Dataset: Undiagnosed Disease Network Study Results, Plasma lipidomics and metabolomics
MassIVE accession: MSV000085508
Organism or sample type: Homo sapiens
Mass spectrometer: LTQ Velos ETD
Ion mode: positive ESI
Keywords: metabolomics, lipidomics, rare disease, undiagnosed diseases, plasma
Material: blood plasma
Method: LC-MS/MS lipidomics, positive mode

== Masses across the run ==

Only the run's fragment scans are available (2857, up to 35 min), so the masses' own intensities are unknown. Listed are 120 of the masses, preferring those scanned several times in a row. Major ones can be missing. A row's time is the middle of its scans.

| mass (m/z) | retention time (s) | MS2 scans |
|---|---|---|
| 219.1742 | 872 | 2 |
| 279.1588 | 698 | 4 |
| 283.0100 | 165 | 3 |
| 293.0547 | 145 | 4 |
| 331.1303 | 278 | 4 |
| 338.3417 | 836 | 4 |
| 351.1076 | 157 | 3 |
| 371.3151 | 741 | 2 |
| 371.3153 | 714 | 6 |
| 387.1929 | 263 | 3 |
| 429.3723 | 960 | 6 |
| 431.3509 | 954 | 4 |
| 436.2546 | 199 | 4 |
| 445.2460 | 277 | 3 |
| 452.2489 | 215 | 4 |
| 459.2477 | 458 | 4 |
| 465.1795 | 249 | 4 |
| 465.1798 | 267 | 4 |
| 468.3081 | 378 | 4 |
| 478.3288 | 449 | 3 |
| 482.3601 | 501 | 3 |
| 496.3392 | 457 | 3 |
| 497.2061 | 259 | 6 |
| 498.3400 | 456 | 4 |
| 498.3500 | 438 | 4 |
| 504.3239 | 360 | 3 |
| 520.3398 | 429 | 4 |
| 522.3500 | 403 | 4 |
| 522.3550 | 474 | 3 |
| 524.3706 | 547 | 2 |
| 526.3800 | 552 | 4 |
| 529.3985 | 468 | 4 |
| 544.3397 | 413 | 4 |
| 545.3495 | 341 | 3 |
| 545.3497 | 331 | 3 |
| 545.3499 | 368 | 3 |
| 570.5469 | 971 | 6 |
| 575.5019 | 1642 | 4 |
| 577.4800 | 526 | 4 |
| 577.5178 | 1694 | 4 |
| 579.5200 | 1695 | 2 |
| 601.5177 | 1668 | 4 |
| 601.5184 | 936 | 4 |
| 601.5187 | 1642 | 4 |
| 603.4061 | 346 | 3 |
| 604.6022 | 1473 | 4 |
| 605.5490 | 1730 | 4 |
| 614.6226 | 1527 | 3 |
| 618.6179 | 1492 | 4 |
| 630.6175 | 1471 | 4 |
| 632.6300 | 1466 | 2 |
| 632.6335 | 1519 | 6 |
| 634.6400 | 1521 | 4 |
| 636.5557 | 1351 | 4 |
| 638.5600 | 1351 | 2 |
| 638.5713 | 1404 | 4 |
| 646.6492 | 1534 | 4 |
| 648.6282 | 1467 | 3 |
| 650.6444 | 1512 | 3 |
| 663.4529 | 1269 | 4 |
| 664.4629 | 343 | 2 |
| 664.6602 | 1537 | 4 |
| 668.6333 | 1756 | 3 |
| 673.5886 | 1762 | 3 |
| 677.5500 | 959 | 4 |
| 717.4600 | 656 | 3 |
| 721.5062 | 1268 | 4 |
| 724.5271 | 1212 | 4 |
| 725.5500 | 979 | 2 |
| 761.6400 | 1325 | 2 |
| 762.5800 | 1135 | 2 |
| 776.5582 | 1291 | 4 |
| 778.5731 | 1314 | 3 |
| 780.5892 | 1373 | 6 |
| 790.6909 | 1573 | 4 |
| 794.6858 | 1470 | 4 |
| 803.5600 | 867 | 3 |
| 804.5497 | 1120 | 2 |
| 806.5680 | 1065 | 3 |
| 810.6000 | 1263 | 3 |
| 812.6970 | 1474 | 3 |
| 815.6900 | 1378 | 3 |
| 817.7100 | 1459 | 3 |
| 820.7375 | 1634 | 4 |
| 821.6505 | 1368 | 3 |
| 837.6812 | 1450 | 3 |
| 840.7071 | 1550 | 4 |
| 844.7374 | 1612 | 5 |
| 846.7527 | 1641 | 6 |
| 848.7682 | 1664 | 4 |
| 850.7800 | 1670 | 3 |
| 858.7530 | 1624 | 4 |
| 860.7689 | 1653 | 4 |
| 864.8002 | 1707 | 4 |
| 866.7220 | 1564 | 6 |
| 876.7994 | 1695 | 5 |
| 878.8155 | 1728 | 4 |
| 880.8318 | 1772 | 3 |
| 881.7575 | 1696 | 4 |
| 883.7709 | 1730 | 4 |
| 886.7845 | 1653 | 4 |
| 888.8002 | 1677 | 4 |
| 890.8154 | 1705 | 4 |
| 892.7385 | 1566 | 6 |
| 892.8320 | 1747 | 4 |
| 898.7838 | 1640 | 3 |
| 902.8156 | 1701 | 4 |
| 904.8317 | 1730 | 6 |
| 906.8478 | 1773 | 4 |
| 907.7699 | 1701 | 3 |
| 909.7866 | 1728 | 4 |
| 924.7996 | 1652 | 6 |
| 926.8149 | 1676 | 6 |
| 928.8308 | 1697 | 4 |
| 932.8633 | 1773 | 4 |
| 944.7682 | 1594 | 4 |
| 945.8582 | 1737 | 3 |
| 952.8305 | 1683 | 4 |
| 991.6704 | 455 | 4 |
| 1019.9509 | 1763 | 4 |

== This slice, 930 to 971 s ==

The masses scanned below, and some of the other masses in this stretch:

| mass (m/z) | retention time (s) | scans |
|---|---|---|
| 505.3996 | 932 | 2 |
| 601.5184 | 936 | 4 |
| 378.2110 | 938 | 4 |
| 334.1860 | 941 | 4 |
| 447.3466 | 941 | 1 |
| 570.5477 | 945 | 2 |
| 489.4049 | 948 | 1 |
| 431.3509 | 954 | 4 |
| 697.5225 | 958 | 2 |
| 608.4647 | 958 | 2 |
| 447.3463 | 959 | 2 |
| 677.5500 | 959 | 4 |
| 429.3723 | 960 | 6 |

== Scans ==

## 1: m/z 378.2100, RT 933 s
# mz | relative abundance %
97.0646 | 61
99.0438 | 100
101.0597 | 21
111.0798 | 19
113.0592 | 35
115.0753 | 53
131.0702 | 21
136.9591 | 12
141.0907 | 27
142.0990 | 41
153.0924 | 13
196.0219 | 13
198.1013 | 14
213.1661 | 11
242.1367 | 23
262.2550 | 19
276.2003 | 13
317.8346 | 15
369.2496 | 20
Fragments with one fitting formula: 131.0702 C6H11O3+, 115.0753 C6H11O2+, 101.0597 C5H9O2+, 99.0438 C5H7O2+, 97.0646 C6H9O+. Candidate ion formulas, none certain: C21H32NO3S+ 0.14. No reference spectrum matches.

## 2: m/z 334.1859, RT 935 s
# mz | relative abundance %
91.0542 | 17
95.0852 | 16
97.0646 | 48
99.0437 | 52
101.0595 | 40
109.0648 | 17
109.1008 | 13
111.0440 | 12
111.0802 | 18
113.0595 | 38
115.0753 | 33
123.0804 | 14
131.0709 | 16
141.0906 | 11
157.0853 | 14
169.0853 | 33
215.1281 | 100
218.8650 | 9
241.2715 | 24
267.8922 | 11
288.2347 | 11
Ion formula probably C15H28NO7+. A better scan would help confirm this. (p = 0.72).
Peak formulas, by exact mass: 91.0542: C7H7+; 95.0852: C7H11+; 97.0646: C6H9O+; 99.0437: C5H7O2+; 101.0595: C5H9O2+; 109.0648: C7H9O+; 109.1008: C8H13+; 111.0440: C6H7O2+; 111.0802: C7H11O+; 113.0595: C6H9O2+; 115.0753: C6H11O2+; 123.0804: C8H11O+; 131.0709: C6H11O3+; 141.0906: C8H13O2+; 157.0853: C8H13O3+; 169.0853: C9H13O3+; 215.1281: C11H19O4+

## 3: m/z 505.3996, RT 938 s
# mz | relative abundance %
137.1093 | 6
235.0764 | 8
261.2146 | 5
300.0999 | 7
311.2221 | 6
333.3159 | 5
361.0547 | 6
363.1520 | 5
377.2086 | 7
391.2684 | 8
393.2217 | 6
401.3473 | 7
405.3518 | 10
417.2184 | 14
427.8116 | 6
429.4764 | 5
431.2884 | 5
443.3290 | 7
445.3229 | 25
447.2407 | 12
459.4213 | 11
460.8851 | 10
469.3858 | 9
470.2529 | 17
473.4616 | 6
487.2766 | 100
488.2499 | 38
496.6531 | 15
Ion formula probably C30H53N2O4+. A better scan would help confirm this. Much of the strong signal is not assigned to this ion.

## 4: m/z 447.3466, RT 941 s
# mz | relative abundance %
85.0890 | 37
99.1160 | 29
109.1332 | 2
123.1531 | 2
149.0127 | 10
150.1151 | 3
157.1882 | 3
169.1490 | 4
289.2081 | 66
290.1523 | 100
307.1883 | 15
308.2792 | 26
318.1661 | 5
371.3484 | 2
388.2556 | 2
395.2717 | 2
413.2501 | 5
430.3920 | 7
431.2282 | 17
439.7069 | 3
Ion formula probably C28H47O4+. Much of the strong signal is not assigned to this ion.

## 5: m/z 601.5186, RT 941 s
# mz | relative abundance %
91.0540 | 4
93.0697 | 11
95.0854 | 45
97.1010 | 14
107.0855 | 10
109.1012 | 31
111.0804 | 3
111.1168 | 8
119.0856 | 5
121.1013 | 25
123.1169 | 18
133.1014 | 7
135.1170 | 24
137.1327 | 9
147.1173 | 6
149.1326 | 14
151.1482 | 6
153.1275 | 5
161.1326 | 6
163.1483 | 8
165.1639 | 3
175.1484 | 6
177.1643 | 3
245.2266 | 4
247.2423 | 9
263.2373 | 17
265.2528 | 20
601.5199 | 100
C39H69O4+; most likely C39H70O5 as [M+H-H2O]+. No structure assigned. (p = 0.84).
Peak formulas, by exact mass: 91.0540: C7H7+; 93.0697: C7H9+; 95.0854: C7H11+; 97.1010: C7H13+; 107.0855: C8H11+; 109.1012: C8H13+; 111.0804: C7H11O+; 111.1168: C8H15+; 119.0856: C9H11+; 121.1013: C9H13+; 123.1169: C9H15+; 133.1014: C10H13+; 135.1170: C10H15+; 137.1327: C10H17+; 147.1173: C11H15+; 149.1326: C11H17+; 151.1482: C11H19+; 153.1275: C10H17O+; 161.1326: C12H17+; 163.1483: C12H19+; 165.1639: C12H21+; 175.1484: C13H19+; 177.1643: C13H21+; 245.2266: C18H29+; 247.2423: C18H31+; 263.2373: C18H31O+; 265.2528: C18H33O+; 601.5199: precursor

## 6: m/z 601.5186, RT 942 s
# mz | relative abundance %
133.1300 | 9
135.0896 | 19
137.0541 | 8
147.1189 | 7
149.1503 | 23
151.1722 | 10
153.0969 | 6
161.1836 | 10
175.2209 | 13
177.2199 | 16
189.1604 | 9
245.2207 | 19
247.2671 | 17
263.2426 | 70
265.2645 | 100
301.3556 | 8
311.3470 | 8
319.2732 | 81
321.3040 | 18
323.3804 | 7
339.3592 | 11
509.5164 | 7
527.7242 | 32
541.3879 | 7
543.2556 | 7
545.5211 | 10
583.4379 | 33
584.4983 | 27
Ion formula probably C39H69O4+. Much of the strong signal is not assigned to this ion.

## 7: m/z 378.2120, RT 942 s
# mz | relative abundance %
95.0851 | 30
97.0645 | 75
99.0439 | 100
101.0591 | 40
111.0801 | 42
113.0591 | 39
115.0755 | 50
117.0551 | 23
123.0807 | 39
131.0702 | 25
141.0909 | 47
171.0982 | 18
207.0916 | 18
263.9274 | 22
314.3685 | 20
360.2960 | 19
Ion formula probably C17H32NO8+. This spectrum alone may not be enough to confirm it. (p = 0.59).
Peak formulas, by exact mass: 95.0851: C7H11+; 97.0645: C6H9O+; 99.0439: C5H7O2+; 101.0591: C5H9O2+; 111.0801: C7H11O+; 113.0591: C6H9O2+; 115.0755: C6H11O2+; 117.0551: C5H9O3+; 123.0807: C8H11O+; 131.0702: C6H11O3+; 141.0909: C8H13O2+

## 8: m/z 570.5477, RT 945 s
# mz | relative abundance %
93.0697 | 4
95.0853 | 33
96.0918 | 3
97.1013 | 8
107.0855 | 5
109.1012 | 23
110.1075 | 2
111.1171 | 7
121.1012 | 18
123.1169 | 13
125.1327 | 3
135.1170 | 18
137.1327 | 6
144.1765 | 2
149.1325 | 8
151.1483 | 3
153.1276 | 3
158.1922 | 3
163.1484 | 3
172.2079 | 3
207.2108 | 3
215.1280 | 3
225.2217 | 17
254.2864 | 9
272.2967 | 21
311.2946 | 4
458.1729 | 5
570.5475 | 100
Fragments with one fitting formula: 163.1484 C12H19+, 153.1276 C10H17O+, 151.1483 C11H19+, 149.1325 C11H17+, 137.1327 C10H17+, 135.1170 C10H15+, 125.1327 C9H17+, 123.1169 C9H15+, 121.1012 C9H13+, 111.1171 C8H15+, 109.1012 C8H13+, 107.0855 C8H11+, 97.1013 C7H13+, 95.0853 C7H11+, 93.0697 C7H9+. Formula: undetermined. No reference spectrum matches.

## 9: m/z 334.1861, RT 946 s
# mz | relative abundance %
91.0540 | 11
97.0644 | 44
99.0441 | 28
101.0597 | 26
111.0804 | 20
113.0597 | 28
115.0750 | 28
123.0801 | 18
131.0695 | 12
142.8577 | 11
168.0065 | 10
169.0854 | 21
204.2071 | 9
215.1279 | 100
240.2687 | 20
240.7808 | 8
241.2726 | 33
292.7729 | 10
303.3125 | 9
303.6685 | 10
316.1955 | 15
Ion formula probably C15H28NO7+. This spectrum alone may not be enough to confirm it. (p = 0.76).
Peak formulas, by exact mass: 91.0540: C7H7+; 97.0644: C6H9O+; 99.0441: C5H7O2+; 101.0597: C5H9O2+; 111.0804: C7H11O+; 113.0597: C6H9O2+; 115.0750: C6H11O2+; 123.0801: C8H11O+; 131.0695: C6H11O3+; 169.0854: C9H13O3+; 215.1279: C11H19O4+

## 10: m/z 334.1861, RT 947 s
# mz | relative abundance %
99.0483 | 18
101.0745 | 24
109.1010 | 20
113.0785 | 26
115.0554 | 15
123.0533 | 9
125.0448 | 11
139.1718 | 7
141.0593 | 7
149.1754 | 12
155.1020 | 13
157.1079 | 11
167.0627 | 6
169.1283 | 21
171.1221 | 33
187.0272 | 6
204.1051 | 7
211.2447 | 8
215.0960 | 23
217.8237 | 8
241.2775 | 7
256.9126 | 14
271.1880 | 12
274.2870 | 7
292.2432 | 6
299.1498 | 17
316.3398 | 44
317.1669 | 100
Neutral losses: H2O + NH3 to 299.1498. Fragments with one fitting formula: 157.1079 C6H13N4O+, 109.1010 C8H13+. Formula: undetermined. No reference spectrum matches.

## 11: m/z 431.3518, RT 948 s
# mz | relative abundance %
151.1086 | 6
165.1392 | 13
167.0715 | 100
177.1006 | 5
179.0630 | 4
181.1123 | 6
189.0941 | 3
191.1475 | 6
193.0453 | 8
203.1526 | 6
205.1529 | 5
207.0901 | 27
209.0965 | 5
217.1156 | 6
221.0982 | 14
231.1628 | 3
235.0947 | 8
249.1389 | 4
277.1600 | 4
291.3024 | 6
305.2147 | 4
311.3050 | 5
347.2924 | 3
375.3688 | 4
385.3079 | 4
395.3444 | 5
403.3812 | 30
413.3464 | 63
Ion formula probably C28H47O3+.

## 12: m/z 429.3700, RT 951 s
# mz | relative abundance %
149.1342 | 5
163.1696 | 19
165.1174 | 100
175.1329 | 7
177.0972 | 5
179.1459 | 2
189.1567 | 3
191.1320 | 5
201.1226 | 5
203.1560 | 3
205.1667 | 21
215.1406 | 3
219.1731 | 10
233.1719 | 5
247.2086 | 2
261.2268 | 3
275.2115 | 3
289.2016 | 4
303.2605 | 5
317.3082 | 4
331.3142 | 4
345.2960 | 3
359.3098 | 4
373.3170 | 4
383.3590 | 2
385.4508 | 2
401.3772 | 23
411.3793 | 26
The ion is C29H49O2+. A better scan would help confirm this. Much of the strong signal is not assigned to this ion.

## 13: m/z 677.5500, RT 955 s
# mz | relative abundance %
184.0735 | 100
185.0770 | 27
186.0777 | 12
Likely inorganic or metal-containing ion. A better scan would help confirm this. (p = 0.78)

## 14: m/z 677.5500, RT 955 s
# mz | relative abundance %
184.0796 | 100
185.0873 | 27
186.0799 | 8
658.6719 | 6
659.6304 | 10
Likely inorganic or metal-containing ion. A better scan would help confirm this. (p = 0.78)

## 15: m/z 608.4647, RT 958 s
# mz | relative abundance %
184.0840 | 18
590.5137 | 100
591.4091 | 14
The ion is C32H67NO7P+. A better scan would help confirm this. Much of the strong signal is not assigned to this ion.

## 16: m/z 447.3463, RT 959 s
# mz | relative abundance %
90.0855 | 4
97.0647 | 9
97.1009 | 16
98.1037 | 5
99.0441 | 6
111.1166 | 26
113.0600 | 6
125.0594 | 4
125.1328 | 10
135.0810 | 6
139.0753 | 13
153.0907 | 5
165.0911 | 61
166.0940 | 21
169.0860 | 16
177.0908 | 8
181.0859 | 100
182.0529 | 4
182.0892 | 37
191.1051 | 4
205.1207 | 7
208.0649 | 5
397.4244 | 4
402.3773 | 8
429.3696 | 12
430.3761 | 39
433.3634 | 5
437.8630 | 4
Ion formula probably C28H47O4+. A better scan would help confirm this. (p = 0.69).
Peak formulas, by exact mass: 97.0647: C6H9O+; 97.1009: C7H13+; 99.0441: C5H7O2+; 111.1166: C8H15+; 113.0600: C6H9O2+; 125.1328: C9H17+; 135.0810: C9H11O+; 139.0753: C8H11O2+; 153.0907: C9H13O2+; 165.0911: C10H13O2+; 169.0860: C9H13O3+; 177.0908: C11H13O2+; 181.0859: C10H13O3+

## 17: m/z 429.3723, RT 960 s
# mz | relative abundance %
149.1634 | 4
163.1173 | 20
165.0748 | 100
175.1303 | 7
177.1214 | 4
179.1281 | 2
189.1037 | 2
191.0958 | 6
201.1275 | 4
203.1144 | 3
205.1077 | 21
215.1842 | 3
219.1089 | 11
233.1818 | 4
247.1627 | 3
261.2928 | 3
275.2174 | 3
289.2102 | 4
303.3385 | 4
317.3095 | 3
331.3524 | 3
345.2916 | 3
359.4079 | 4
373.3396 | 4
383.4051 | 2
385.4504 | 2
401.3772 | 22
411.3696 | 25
The ion is C29H49O2+. A better scan would help confirm this. Much of the strong signal is not assigned to this ion.

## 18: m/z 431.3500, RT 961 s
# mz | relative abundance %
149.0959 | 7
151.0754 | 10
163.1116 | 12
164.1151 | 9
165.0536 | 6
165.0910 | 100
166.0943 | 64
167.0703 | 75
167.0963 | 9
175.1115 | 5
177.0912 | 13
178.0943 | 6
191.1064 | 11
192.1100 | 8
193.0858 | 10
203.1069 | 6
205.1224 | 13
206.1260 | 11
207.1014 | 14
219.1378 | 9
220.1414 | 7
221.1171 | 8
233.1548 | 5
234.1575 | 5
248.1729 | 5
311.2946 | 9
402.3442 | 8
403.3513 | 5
Ion formula probably C28H47O3+. A better scan would help confirm this. (p = 0.53).
Structure candidates for C28H46O3 [M+H]+, most likely first: CC(=CCC1=C(O)C(C)=C(C)C(=O)C1=O)CCCC(C)CCCC(C)CCCC(C)C 11%; CC1=C(C)C2=C(CCC(C)(CCCC(C)CCCC(C)CCCC(C)C)O2)C(=O)C1=O 9%; something else 80%
Peak formulas, by exact mass: 149.0959: C10H13O+; 151.0754: C9H11O2+; 163.1116: C11H15O+; 165.0910: C10H13O2+; 167.0703: C9H11O3+; 175.1115: C12H15O+; 177.0912: C11H13O2+; 191.1064: C12H15O2+; 193.0858: C11H13O3+; 203.1069: C13H15O2+; 205.1224: C13H17O2+; 207.1014: C12H15O3+; 219.1378: C14H19O2+; 221.1171: C13H17O3+; 311.2946: C20H39O2+

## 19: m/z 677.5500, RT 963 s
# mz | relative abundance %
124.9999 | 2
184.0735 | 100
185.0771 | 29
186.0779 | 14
Likely inorganic or metal-containing ion. A better scan would help confirm this. (p = 0.78)

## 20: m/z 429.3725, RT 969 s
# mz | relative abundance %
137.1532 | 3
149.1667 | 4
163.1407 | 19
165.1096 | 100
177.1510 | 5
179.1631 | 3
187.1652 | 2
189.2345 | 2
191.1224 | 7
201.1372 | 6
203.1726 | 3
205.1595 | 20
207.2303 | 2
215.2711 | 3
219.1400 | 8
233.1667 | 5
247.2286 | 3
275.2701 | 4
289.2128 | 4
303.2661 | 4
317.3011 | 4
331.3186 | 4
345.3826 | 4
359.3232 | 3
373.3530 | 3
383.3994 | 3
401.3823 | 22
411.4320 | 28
The ion is C29H49O2+. A better scan would help confirm this. Much of the strong signal is not assigned to this ion.

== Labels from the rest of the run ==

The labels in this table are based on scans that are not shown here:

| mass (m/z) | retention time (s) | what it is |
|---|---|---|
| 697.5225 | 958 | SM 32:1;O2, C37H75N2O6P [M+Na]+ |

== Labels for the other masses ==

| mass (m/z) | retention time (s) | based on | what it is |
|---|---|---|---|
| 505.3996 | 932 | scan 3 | tentatively C30H53N2O4+ (the spectrum may be mixed) |
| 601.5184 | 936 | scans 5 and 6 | probably C39H70O5 [M+H-H2O]+ |
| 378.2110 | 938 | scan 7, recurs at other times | tentatively C17H32NO8+ (perhaps background, or a peak's tail) |
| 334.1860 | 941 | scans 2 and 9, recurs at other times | tentatively C15H28NO7+ (perhaps background, or a peak's tail) |
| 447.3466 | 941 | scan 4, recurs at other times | tentatively C28H47O4+ (the spectrum may be mixed) (perhaps background, or a peak's tail) |
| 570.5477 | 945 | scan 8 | not assigned |
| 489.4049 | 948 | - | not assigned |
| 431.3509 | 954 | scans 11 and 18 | tentatively C28H47O3+ |
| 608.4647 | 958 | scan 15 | probably C32H67NO7P+ (the spectrum may be mixed) |
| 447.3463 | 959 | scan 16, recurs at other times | tentatively C28H47O4+ (perhaps background, or a peak's tail) |
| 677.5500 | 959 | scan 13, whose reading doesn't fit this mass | not assigned |
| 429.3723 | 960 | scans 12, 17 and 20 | probably C29H49O2+ (the spectrum may be mixed) |